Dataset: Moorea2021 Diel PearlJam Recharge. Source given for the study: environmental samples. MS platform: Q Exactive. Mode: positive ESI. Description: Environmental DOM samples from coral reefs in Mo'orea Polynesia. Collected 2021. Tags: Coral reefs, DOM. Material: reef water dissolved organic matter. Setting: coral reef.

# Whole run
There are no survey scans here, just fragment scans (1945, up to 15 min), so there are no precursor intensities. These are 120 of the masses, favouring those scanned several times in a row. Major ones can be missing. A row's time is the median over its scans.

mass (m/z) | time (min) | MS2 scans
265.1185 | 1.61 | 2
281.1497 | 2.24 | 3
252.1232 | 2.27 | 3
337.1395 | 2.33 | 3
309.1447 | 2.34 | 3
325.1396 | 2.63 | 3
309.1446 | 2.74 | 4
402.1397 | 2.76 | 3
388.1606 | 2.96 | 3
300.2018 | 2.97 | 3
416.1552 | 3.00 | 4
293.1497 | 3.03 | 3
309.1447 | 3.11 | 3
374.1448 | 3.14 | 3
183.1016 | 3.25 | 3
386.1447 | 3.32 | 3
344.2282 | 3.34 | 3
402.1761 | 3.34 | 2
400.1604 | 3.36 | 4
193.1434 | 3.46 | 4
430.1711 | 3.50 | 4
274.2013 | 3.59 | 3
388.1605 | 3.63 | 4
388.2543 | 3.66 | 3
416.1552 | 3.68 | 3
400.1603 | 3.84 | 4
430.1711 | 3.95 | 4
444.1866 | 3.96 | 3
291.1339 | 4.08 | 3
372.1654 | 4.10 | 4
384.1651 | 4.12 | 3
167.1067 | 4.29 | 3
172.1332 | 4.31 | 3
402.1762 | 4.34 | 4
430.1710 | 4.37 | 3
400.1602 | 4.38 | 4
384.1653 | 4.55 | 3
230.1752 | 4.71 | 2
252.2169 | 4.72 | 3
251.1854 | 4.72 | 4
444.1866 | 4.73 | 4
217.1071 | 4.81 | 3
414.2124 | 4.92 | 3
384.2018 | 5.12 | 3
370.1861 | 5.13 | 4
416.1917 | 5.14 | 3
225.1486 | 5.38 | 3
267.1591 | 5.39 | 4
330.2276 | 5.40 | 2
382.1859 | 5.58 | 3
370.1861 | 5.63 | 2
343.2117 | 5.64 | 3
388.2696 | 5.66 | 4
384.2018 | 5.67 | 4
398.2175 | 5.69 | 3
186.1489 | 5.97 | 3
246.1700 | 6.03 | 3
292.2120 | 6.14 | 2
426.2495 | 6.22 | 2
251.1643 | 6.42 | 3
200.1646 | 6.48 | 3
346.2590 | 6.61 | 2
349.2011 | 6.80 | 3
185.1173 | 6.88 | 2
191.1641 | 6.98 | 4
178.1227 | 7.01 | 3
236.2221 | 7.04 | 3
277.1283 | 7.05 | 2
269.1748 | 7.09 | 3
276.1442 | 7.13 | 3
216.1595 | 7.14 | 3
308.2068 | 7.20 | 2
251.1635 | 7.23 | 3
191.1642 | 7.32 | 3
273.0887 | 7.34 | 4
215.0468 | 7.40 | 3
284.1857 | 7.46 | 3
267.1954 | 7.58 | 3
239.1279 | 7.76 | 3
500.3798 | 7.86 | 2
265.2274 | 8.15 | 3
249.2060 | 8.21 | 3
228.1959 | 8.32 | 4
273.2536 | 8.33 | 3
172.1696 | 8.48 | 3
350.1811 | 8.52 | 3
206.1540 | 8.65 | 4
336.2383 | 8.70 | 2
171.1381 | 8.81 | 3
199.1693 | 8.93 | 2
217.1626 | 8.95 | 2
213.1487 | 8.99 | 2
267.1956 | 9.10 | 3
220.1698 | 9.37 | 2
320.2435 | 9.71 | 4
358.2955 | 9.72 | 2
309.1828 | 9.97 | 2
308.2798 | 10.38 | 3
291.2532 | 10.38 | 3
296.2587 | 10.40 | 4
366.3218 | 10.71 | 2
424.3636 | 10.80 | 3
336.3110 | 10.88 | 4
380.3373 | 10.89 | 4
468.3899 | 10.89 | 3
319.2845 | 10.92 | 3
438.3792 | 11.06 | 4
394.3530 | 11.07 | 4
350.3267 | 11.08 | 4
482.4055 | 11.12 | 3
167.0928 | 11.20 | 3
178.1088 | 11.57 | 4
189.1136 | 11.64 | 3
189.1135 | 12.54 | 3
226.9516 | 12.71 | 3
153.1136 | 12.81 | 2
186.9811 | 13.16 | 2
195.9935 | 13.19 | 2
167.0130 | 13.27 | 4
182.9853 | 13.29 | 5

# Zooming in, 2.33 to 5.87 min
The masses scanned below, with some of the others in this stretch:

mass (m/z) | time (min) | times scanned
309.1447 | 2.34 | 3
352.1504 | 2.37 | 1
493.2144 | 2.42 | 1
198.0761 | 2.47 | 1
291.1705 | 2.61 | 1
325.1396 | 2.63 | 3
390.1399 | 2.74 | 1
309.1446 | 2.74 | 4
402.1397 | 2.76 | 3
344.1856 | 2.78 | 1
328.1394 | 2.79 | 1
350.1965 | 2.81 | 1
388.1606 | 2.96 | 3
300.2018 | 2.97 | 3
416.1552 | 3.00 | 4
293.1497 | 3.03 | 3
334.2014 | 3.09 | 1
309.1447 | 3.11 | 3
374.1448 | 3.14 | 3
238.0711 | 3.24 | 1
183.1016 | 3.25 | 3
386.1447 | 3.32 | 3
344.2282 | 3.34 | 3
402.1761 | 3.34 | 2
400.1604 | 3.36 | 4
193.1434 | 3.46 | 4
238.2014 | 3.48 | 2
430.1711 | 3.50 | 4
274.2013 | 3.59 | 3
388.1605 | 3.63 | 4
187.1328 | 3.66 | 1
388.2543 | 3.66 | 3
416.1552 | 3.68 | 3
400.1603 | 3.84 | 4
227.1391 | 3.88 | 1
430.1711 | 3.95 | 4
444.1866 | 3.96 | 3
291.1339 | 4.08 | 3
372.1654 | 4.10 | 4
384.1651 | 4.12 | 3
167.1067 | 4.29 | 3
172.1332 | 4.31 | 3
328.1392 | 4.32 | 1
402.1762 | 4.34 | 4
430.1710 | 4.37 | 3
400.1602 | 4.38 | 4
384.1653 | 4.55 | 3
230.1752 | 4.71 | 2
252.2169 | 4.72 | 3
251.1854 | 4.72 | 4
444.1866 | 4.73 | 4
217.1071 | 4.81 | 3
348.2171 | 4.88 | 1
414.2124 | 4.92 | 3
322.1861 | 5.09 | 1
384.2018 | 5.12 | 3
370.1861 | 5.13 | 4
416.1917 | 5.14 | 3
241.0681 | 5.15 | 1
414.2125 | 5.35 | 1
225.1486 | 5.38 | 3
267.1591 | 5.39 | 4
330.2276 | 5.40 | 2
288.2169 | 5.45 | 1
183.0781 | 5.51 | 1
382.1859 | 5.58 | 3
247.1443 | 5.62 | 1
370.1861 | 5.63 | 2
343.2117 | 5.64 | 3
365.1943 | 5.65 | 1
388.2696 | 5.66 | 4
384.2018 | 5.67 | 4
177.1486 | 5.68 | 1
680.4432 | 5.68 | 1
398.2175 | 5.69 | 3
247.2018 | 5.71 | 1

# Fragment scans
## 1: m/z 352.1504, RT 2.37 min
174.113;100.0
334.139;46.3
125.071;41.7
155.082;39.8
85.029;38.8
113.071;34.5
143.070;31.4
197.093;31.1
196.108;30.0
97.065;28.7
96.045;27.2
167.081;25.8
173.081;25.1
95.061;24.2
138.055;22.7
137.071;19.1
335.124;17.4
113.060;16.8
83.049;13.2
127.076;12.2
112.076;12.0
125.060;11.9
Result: Composition C16H22N3O6+; not identified further.
Peaks:
m/z 335.124 C16H19N2O6+ (NH3 lost)
m/z 197.093 C9H13N2O3+
m/z 196.108 C9H14N3O2+
m/z 174.113 C8H16NO3+
m/z 173.081 C8H13O4+
m/z 167.081 C8H11N2O2+
m/z 155.082 C7H11N2O2+
m/z 143.070 C7H11O3+
m/z 138.055 C7H8NO2+
m/z 137.071 C7H9N2O+
m/z 125.071 C6H9N2O+
m/z 125.060 C7H9O2+
m/z 113.071 C5H9N2O+
m/z 113.060 C6H9O2+
m/z 112.076 C6H10NO+
m/z 97.065 C6H9O+
m/z 96.045 C5H6NO+
m/z 95.061 C5H7N2+
m/z 85.029 C4H5O2+
m/z 83.049 C5H7O+

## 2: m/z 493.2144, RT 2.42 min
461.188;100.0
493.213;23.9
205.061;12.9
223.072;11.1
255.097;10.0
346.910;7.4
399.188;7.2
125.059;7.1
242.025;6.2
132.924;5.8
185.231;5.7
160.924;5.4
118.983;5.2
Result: Losses from the precursor: CH4O to 461.188. By mass alone: 125.059 C7H9O2+. Candidate ion formulas, none certain: C19H33N4O11+ 0.28.

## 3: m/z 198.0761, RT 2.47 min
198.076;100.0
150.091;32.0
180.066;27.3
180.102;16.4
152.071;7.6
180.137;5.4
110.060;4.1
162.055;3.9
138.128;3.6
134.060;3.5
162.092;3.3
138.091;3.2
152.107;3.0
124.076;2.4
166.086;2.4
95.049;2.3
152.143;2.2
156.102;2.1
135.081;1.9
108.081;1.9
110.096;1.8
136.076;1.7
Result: Composition C9H12NO4+; not identified further.

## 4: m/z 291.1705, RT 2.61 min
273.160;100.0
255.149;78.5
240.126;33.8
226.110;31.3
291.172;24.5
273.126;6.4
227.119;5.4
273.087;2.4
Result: Likely formula C16H22N2O3 ([M+H]+, ion C16H23N2O3+).
Peaks:
m/z 291.172 C16H23N2O3+ precursor
m/z 273.160 C16H21N2O2+ (H2O lost)
m/z 255.149 C16H19N2O+ (2 H2O lost)
m/z 240.126 C15H16N2O+•
m/z 227.119 C14H15N2O+
m/z 226.110 C14H14N2O+•

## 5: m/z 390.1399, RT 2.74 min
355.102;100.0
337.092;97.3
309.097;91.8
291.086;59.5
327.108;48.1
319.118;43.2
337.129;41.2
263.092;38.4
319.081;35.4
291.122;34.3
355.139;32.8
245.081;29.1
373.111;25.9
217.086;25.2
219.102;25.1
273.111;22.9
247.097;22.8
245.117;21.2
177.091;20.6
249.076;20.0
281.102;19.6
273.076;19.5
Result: Likely formula C16H20O10 ([M+NH4]+, ion C16H24NO10+).
Peaks:
m/z 355.102 C16H19O9+ (H2O + NH3 lost)
m/z 337.092 C16H17O8+ (2 H2O + NH3 lost)
m/z 327.108 C15H19O8+ (CH5NO2 lost)
m/z 319.081 C16H15O7+
m/z 309.097 C15H17O7+
m/z 291.086 C15H15O6+
m/z 281.102 C14H17O6+
m/z 273.076 C15H13O5+
m/z 263.092 C14H15O5+
m/z 249.076 C13H13O5+
m/z 247.097 C14H15O4+
m/z 245.117 C15H17O3+
m/z 245.081 C14H13O4+
m/z 219.102 C13H15O3+
m/z 217.086 C13H13O3+
m/z 177.091 C11H13O2+

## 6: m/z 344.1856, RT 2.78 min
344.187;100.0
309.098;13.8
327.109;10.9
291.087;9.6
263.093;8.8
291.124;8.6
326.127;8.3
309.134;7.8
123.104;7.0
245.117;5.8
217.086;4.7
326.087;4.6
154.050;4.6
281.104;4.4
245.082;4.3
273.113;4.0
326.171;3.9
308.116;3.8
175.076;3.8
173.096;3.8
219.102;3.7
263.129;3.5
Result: Ion formula probably C20H26NO4+.

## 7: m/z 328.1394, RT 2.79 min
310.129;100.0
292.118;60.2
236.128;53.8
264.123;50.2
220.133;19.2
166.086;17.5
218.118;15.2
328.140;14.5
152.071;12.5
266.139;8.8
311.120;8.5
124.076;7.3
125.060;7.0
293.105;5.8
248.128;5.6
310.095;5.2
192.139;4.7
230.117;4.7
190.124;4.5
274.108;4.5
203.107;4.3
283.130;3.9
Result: Likely formula C15H21NO7 ([M+H]+, ion C15H22NO7+).
Peaks:
m/z 328.140 C15H22NO7+ precursor
m/z 310.129 C15H20NO6+ (H2O lost)
m/z 292.118 C15H18NO5+ (2 H2O lost)
m/z 274.108 C15H16NO4+ (3 H2O lost)
m/z 266.139 C14H20NO4+ (CH2O3 lost)
m/z 264.123 C14H18NO4+ (CH2O2 + H2O lost)
m/z 248.128 C14H18NO3+ (CH4O4 lost)
m/z 236.128 C13H18NO3+ (C2H4O4 lost)
m/z 230.117 C14H16NO2+
m/z 220.133 C13H18NO2+
m/z 218.118 C13H16NO2+
m/z 203.107 C13H15O2+
m/z 192.139 C12H18NO+
m/z 190.124 C12H16NO+
m/z 166.086 C9H12NO2+
m/z 152.071 C8H10NO2+
m/z 125.060 C7H9O2+
m/z 124.076 C7H10NO+
Possible structures for C15H21NO7 [M+H]+ (probability):
Sesbanimide A, C=C1COC(O)(C2OCOC(C3CC(=O)NC(=O)C3)C2O)C1C (7%)
CC(=CC1OC(=O)C(C)C1O)C1CNC(C(=O)O)C1CC(=O)O (4%)
CC(=CCC(=O)C(C)C(=O)O)C1CNC(C(=O)O)C1CC(=O)O (3%)
something else (86%)

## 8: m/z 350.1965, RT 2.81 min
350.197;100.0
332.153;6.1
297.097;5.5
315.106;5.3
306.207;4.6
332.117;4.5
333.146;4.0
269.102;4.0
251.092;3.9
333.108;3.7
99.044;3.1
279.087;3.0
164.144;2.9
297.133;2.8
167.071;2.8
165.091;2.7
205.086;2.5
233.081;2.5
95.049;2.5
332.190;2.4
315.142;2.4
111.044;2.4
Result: Losses from the precursor: CO2 to 306.207. By mass alone: 165.091 C10H13O2+, 164.144 C11H18N+, 111.044 C6H7O2+, 99.044 C5H7O2+, 95.049 C6H7O+.

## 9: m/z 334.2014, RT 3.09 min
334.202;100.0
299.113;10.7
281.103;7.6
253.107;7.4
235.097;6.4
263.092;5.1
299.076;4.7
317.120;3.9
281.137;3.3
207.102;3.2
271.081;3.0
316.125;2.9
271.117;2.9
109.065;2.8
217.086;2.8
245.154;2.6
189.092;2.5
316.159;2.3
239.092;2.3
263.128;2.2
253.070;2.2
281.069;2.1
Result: By mass alone: 109.065 C7H9O+.

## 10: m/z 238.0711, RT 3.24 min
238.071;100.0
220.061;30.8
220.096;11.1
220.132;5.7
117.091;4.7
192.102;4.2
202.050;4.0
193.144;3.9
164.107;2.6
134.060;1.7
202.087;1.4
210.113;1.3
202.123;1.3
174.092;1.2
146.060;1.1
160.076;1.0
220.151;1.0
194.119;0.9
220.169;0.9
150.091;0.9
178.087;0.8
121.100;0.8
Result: Ion formula probably C11H12NO5+.
Peaks:
m/z 238.071 C11H12NO5+ precursor
m/z 220.061 C11H10NO4+ (H2O lost)
m/z 202.050 C11H8NO3+ (2 H2O lost)
m/z 134.060 C8H8NO+

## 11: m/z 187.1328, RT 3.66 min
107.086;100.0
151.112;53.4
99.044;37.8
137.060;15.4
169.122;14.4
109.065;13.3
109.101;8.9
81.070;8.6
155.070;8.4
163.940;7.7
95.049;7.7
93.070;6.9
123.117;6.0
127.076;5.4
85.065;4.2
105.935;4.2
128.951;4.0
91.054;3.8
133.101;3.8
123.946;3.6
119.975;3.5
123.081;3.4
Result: Likely formula C10H18O3 ([M+H]+, ion C10H19O3+).
Peaks:
m/z 169.122 C10H17O2+ (H2O lost)
m/z 151.112 C10H15O+ (2 H2O lost)
m/z 127.076 C7H11O2+ (C3H8O lost)
m/z 123.117 C9H15+ (CH2O2 + H2O lost)
m/z 109.101 C8H13+ (C2H6O3 lost)
m/z 109.065 C7H9O+
m/z 107.086 C8H11+
m/z 99.044 C5H7O2+ (C5H12O lost)
m/z 95.049 C6H7O+
m/z 93.070 C7H9+
m/z 85.065 C5H9O+
m/z 81.070 C6H9+

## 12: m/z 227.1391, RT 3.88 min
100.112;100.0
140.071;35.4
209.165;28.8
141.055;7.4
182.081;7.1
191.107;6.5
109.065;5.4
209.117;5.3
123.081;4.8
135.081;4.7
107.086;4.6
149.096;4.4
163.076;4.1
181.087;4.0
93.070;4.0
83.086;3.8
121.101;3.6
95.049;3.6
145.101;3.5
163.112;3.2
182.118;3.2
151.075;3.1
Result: Composition C11H19N2O3+; not identified further.
Peaks:
m/z 182.081 C9H12NO3+ (C2H7N lost)
m/z 163.076 C10H11O2+
m/z 149.096 C10H13O+ (CH6N2O2 lost)
m/z 141.055 C7H9O3+ (C4H10N2 lost)
m/z 140.071 C7H10NO2+ (C4H9NO lost)
m/z 135.081 C9H11O+ (C2H8N2O2 lost)
m/z 123.081 C8H11O+
m/z 109.065 C7H9O+
m/z 107.086 C8H11+
m/z 100.112 C6H14N+

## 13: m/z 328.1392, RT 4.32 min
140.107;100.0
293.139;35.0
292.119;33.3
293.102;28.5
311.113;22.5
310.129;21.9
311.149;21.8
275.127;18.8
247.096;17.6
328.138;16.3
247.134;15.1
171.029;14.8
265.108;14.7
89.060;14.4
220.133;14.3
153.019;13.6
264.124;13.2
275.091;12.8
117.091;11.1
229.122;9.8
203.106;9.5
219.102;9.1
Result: Composition C15H22NO7+; not identified further.
Peaks:
m/z 328.138 C15H22NO7+ precursor
m/z 311.113 C15H19O7+ (NH3 lost)
m/z 310.129 C15H20NO6+ (H2O lost)
m/z 293.102 C15H17O6+ (H2O + NH3 lost)
m/z 292.119 C15H18NO5+ (2 H2O lost)
m/z 275.091 C15H15O5+ (2 H2O + NH3 lost)
m/z 265.108 C14H17O5+ (CH5NO2 lost)
m/z 264.124 C14H18NO4+ (CH2O2 + H2O lost)
m/z 247.096 C14H15O4+
m/z 220.133 C13H18NO2+
m/z 219.102 C13H15O3+
m/z 203.106 C13H15O2+
m/z 171.029 C7H7O5+
m/z 153.019 C7H5O4+
m/z 140.107 C8H14NO+
m/z 117.091 C6H13O2+
m/z 89.060 C4H9O2+

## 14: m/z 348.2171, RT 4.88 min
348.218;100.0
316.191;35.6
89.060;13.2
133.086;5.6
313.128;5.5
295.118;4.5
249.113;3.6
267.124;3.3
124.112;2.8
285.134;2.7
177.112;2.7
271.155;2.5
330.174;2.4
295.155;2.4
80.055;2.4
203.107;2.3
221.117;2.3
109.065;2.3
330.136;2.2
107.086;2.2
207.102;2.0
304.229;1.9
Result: Composition C20H30NO4+; not identified further.
Peaks:
m/z 348.218 C20H30NO4+ precursor
m/z 316.191 C19H26NO3+ (CH4O lost)
m/z 249.113 C14H17O4+ (C6H13N lost)
m/z 221.117 C13H17O3+
m/z 207.102 C12H15O3+
m/z 203.107 C13H15O2+
m/z 124.112 C8H14N+
m/z 109.065 C7H9O+
m/z 107.086 C8H11+

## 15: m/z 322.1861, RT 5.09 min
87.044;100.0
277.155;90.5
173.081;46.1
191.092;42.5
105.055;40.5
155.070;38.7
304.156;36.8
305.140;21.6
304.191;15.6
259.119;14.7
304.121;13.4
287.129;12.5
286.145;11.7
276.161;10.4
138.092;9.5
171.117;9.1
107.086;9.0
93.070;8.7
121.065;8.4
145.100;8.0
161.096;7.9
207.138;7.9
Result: Likely formula C14H24O7 ([M+NH4]+, ion C14H28NO7+).
Peaks:
m/z 259.119 C12H19O6+
m/z 207.138 C13H19O2+
m/z 191.092 C8H15O5+
m/z 173.081 C8H13O4+
m/z 171.117 C13H15+
m/z 161.096 C11H13O+
m/z 155.070 C8H11O3+
m/z 121.065 C8H9O+
m/z 107.086 C8H11+
m/z 105.055 C4H9O3+
m/z 93.070 C7H9+
m/z 87.044 C4H7O2+
Possible structures for C14H24O7 [M+NH4]+ (probability):
CCOC(=O)CC(C)OC(=O)CC(C)OC(=O)CC(C)O (17%)
something else (83%)

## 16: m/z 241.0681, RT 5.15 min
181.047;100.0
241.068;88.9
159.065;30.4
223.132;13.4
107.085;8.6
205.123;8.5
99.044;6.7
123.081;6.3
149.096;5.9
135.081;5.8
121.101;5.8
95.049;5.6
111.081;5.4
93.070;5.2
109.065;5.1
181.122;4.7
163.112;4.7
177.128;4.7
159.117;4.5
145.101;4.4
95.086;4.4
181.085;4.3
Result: Composition C9H14NaO6+; not identified further.
Peaks:
m/z 241.068 C9H14NaO6+ precursor
m/z 181.047 C7H10NaO4+ (C2H4O2 lost)
m/z 159.065 C7H11O4+ (C2H3NaO2 lost)
m/z 123.081 C8H11O+
m/z 111.081 C7H11O+
m/z 109.065 C7H9O+
m/z 99.044 C5H7O2+
m/z 95.086 C7H11+
m/z 95.049 C6H7O+
m/z 93.070 C7H9+
Possible structures for C9H14O6 [M+Na]+ (probability):
triacetin, CC(=O)OCC(COC(C)=O)OC(C)=O (25%)
something else (75%)

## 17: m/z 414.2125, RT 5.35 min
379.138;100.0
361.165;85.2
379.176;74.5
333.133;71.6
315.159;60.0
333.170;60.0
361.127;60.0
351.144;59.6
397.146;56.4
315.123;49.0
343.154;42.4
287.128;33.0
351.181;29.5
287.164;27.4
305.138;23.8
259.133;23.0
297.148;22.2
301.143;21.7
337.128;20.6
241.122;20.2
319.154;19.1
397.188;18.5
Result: Likely formula C20H28O8 ([M+NH4]+, ion C20H32NO8+).
Peaks:
m/z 379.176 C20H27O7+ (H2O + NH3 lost)
m/z 361.165 C20H25O6+ (2 H2O + NH3 lost)
m/z 351.181 C19H27O6+ (CH5NO2 lost)
m/z 351.144 C18H23O7+
m/z 343.154 C20H23O5+
m/z 337.128 C17H21O7+
m/z 333.170 C19H25O5+
m/z 333.133 C18H21O6+
m/z 319.154 C18H23O5+
m/z 315.159 C19H23O4+
m/z 315.123 C18H19O5+
m/z 305.138 C17H21O5+
m/z 301.143 C18H21O4+
m/z 297.148 C19H21O3+
m/z 287.164 C18H23O3+
m/z 287.128 C17H19O4+

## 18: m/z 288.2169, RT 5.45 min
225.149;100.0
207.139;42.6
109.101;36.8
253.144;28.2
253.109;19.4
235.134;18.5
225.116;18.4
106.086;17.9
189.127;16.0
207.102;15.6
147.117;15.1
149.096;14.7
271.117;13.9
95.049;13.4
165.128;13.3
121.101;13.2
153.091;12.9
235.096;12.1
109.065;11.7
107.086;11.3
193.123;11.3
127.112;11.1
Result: Likely formula C15H26O4 ([M+NH4]+, ion C15H30NO4+).
Peaks:
m/z 225.149 C13H21O3+
m/z 207.139 C13H19O2+
m/z 193.123 C12H17O2+
m/z 189.127 C13H17O+
m/z 153.091 C9H13O2+
m/z 149.096 C10H13O+
m/z 147.117 C11H15+
m/z 127.112 C8H15O+
m/z 121.101 C9H13+
m/z 109.101 C8H13+
m/z 109.065 C7H9O+
m/z 107.086 C8H11+
m/z 95.049 C6H7O+

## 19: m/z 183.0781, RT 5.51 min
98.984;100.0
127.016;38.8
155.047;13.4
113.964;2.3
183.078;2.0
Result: [M+H]+ of C6H15O4P; probably Triethyl phosphate, CCOP(=O)(OCC)OCC or a near isomer. Likely class: Organic phosphoric acids and derivatives.
Peaks:
m/z 183.078 C6H16O4P+ precursor
m/z 155.047 C4H12O4P+ (C2H4 lost)
m/z 127.016 C2H8O4P+ (C4H8 lost)
m/z 98.984 H4O4P+ (C6H12 lost)
Possible structures for C6H15O4P [M+H]+ (probability):
Triethyl phosphate, CCOP(=O)(OCC)OCC (49%)
something else (51%)

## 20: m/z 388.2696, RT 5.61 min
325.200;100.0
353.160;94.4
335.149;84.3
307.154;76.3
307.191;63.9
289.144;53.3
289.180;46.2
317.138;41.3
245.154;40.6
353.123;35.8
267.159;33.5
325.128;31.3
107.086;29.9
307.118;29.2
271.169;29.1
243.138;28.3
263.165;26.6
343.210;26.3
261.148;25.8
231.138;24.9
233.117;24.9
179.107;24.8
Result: Ion formula probably C20H38NO6+. This scan alone may not settle the call.

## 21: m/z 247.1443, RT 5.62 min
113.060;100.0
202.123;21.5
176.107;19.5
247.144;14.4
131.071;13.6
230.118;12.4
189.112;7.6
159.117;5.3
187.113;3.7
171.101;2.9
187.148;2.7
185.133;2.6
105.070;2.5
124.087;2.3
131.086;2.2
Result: Ion formula probably C14H19N2O2+. The call may need more than this one scan.
Peaks:
m/z 247.144 C14H19N2O2+ precursor
m/z 230.118 C14H16NO2+ (NH3 lost)
m/z 202.123 C13H16NO+ (CH3NO lost)
m/z 176.107 C11H14NO+ (C3H5NO lost)
m/z 159.117 C12H15+ (C2H4N2O2 lost)
m/z 113.060 C6H9O2+

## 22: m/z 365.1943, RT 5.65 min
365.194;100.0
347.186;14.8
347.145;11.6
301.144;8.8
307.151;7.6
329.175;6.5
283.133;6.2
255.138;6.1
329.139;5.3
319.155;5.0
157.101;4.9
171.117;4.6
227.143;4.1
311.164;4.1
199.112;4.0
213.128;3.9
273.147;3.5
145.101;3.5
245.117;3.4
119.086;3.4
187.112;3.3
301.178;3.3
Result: Likely formula C18H30O6 ([M+Na]+, ion C18H30NaO6+). This scan alone may not settle the call.
Peaks:
m/z 365.194 C18H30NaO6+ precursor
m/z 307.151 C15H24NaO5+ (C3H6O lost)
m/z 301.178 C17H26NaO3+ (CH2O2 + H2O lost)
m/z 273.147 C15H22NaO3+ (C3H8O3 lost)
m/z 255.138 C17H19O2+
m/z 245.117 C15H17O3+
m/z 227.143 C16H19O+
m/z 213.128 C15H17O+
m/z 199.112 C14H15O+
m/z 187.112 C13H15O+
m/z 171.117 C13H15+
m/z 157.101 C12H13+
m/z 145.101 C11H13+
m/z 119.086 C9H11+

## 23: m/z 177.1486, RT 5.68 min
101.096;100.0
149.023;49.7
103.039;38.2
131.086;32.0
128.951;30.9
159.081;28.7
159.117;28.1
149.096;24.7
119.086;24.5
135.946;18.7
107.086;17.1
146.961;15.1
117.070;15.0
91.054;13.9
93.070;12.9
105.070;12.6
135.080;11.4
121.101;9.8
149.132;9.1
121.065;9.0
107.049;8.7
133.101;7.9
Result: Likely formula C9H20O3 ([M+H]+, ion C9H21O3+). Much of the strong signal is not assigned to this ion.

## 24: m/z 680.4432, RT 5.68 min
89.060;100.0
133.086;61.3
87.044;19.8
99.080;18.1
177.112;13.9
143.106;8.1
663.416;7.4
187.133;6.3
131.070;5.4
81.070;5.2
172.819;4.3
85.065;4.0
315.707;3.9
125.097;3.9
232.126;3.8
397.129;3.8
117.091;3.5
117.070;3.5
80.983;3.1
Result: Tentatively OCCOCCOCCOCCOCCOCCOCCCCOCCOCCOCCOCCOCCOCCOCCO or a related isomer (C30H62O15, [M+NH4]+). Likely class: Organooxygen compounds.
Peaks:
m/z 663.416 C30H63O15+ (NH3 lost)
m/z 187.133 C10H19O3+
m/z 177.112 C8H17O4+
m/z 143.106 C8H15O2+
m/z 133.086 C6H13O3+
m/z 131.070 C6H11O3+
m/z 99.080 C6H11O+
m/z 89.060 C4H9O2+
m/z 87.044 C4H7O2+
m/z 85.065 C5H9O+
m/z 81.070 C6H9+

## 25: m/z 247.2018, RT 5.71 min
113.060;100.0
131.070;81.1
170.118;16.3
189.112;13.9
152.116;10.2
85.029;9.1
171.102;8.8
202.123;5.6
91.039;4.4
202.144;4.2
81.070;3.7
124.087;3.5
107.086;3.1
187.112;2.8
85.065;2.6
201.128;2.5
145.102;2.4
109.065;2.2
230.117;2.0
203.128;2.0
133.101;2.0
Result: By mass alone: 131.070 C6H11O3+. Candidate ion formulas, none certain: C12H27N2O3+ 0.45.

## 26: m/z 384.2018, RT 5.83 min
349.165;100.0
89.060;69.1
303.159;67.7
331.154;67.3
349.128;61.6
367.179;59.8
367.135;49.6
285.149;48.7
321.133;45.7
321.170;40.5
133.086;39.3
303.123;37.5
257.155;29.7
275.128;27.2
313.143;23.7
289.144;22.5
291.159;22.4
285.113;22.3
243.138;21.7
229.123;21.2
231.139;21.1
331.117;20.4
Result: Likely formula C19H26O7 ([M+NH4]+, ion C19H30NO7+).
Peaks:
m/z 349.165 C19H25O6+ (H2O + NH3 lost)
m/z 331.154 C19H23O5+ (2 H2O + NH3 lost)
m/z 321.170 C18H25O5+ (CH5NO2 lost)
m/z 321.133 C17H21O6+
m/z 313.143 C19H21O4+
m/z 303.159 C18H23O4+
m/z 303.123 C17H19O5+
m/z 291.159 C17H23O4+ (C2H7NO3 lost)
m/z 289.144 C17H21O4+
m/z 285.149 C18H21O3+
m/z 285.113 C17H17O4+
m/z 275.128 C16H19O4+
m/z 257.155 C17H21O2+
m/z 243.138 C16H19O2+
m/z 231.139 C15H19O2+
m/z 133.086 C6H13O3+
m/z 89.060 C4H9O2+

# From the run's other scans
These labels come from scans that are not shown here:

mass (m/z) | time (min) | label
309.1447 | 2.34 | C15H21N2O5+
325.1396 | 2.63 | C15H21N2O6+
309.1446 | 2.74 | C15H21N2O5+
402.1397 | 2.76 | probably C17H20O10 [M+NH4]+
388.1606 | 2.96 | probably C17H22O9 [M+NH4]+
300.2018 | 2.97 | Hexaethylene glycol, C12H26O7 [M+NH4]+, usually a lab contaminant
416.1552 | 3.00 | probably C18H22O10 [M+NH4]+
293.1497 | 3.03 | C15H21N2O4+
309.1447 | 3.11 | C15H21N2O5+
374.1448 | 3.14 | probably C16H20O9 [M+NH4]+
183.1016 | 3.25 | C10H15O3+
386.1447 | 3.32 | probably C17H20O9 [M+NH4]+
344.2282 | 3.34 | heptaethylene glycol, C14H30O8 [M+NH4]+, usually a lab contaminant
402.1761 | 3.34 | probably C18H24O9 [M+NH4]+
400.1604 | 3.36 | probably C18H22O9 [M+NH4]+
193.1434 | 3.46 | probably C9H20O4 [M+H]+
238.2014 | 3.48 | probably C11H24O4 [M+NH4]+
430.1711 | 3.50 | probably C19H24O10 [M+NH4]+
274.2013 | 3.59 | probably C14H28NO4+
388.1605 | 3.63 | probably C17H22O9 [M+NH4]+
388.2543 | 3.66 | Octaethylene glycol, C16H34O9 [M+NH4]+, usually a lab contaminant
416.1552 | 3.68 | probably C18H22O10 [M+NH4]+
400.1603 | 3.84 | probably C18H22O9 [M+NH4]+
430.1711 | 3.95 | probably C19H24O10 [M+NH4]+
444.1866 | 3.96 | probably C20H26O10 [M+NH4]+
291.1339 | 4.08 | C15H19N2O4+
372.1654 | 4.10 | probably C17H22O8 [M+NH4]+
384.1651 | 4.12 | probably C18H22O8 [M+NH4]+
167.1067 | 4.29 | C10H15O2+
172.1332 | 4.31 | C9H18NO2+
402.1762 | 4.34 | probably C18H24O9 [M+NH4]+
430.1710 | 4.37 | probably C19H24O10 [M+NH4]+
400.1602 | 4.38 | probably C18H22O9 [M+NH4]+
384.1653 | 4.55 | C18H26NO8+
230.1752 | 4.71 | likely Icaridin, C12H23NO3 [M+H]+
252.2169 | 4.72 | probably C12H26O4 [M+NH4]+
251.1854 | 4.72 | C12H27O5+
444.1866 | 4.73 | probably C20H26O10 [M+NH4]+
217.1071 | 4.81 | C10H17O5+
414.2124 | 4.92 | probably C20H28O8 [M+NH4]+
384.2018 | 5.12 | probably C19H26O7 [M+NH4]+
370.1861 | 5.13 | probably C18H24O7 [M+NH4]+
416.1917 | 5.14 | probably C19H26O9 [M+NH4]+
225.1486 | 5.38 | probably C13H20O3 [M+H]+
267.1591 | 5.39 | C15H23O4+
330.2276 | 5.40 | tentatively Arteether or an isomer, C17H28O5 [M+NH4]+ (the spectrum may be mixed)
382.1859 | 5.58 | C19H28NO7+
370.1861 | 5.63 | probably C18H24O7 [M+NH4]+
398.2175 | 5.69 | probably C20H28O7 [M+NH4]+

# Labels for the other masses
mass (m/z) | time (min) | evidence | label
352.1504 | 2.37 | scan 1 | C16H22N3O6+
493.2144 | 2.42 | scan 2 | unknown
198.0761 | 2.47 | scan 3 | probably C9H12NO4+
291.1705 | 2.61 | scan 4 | probably C16H22N2O3 [M+H]+
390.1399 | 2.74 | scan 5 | probably C16H20O10 [M+NH4]+
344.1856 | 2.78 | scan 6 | tentatively C20H26NO4+
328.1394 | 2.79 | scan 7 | probably C15H21NO7 [M+H]+
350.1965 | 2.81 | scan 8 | unknown
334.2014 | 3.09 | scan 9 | unknown
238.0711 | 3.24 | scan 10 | tentatively C11H12NO5+
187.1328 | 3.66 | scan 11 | probably C10H18O3 [M+H]+
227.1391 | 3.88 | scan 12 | C11H19N2O3+
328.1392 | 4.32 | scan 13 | C15H22NO7+
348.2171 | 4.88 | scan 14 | C20H30NO4+
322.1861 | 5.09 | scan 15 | probably C14H24O7 [M+NH4]+
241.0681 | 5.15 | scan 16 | C9H14NaO6+
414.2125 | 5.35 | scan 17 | probably C20H28O8 [M+NH4]+
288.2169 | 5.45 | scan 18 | probably C15H26O4 [M+NH4]+
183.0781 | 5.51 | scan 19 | likely Triethyl phosphate or an isomer, C6H15O4P [M+H]+, usually a lab contaminant
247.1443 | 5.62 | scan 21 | tentatively C14H19N2O2+
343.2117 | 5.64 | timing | probably [M+H]+ of the molecule that gives 365.1943 (C18H30O6)
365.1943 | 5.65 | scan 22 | probably C18H30O6 [M+Na]+
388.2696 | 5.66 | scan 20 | tentatively C20H38NO6+
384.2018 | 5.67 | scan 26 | probably C19H26O7 [M+NH4]+
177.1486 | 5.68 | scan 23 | probably C9H20O3 [M+H]+ (the spectrum may be mixed)
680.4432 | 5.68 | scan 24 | tentatively OCCOCCOCCOCCOCCOCCOCCCCOCCOCCOCCOCCOCCOCCOCCO or an isomer, C30H62O15 [M+NH4]+, usually a lab contaminant
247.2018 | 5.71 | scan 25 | unknown

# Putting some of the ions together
- At 5.65 min, 2 masses probably come from one molecule, C18H30O6: 365.1943 [M+Na]+ and 343.2117 [M+H]+.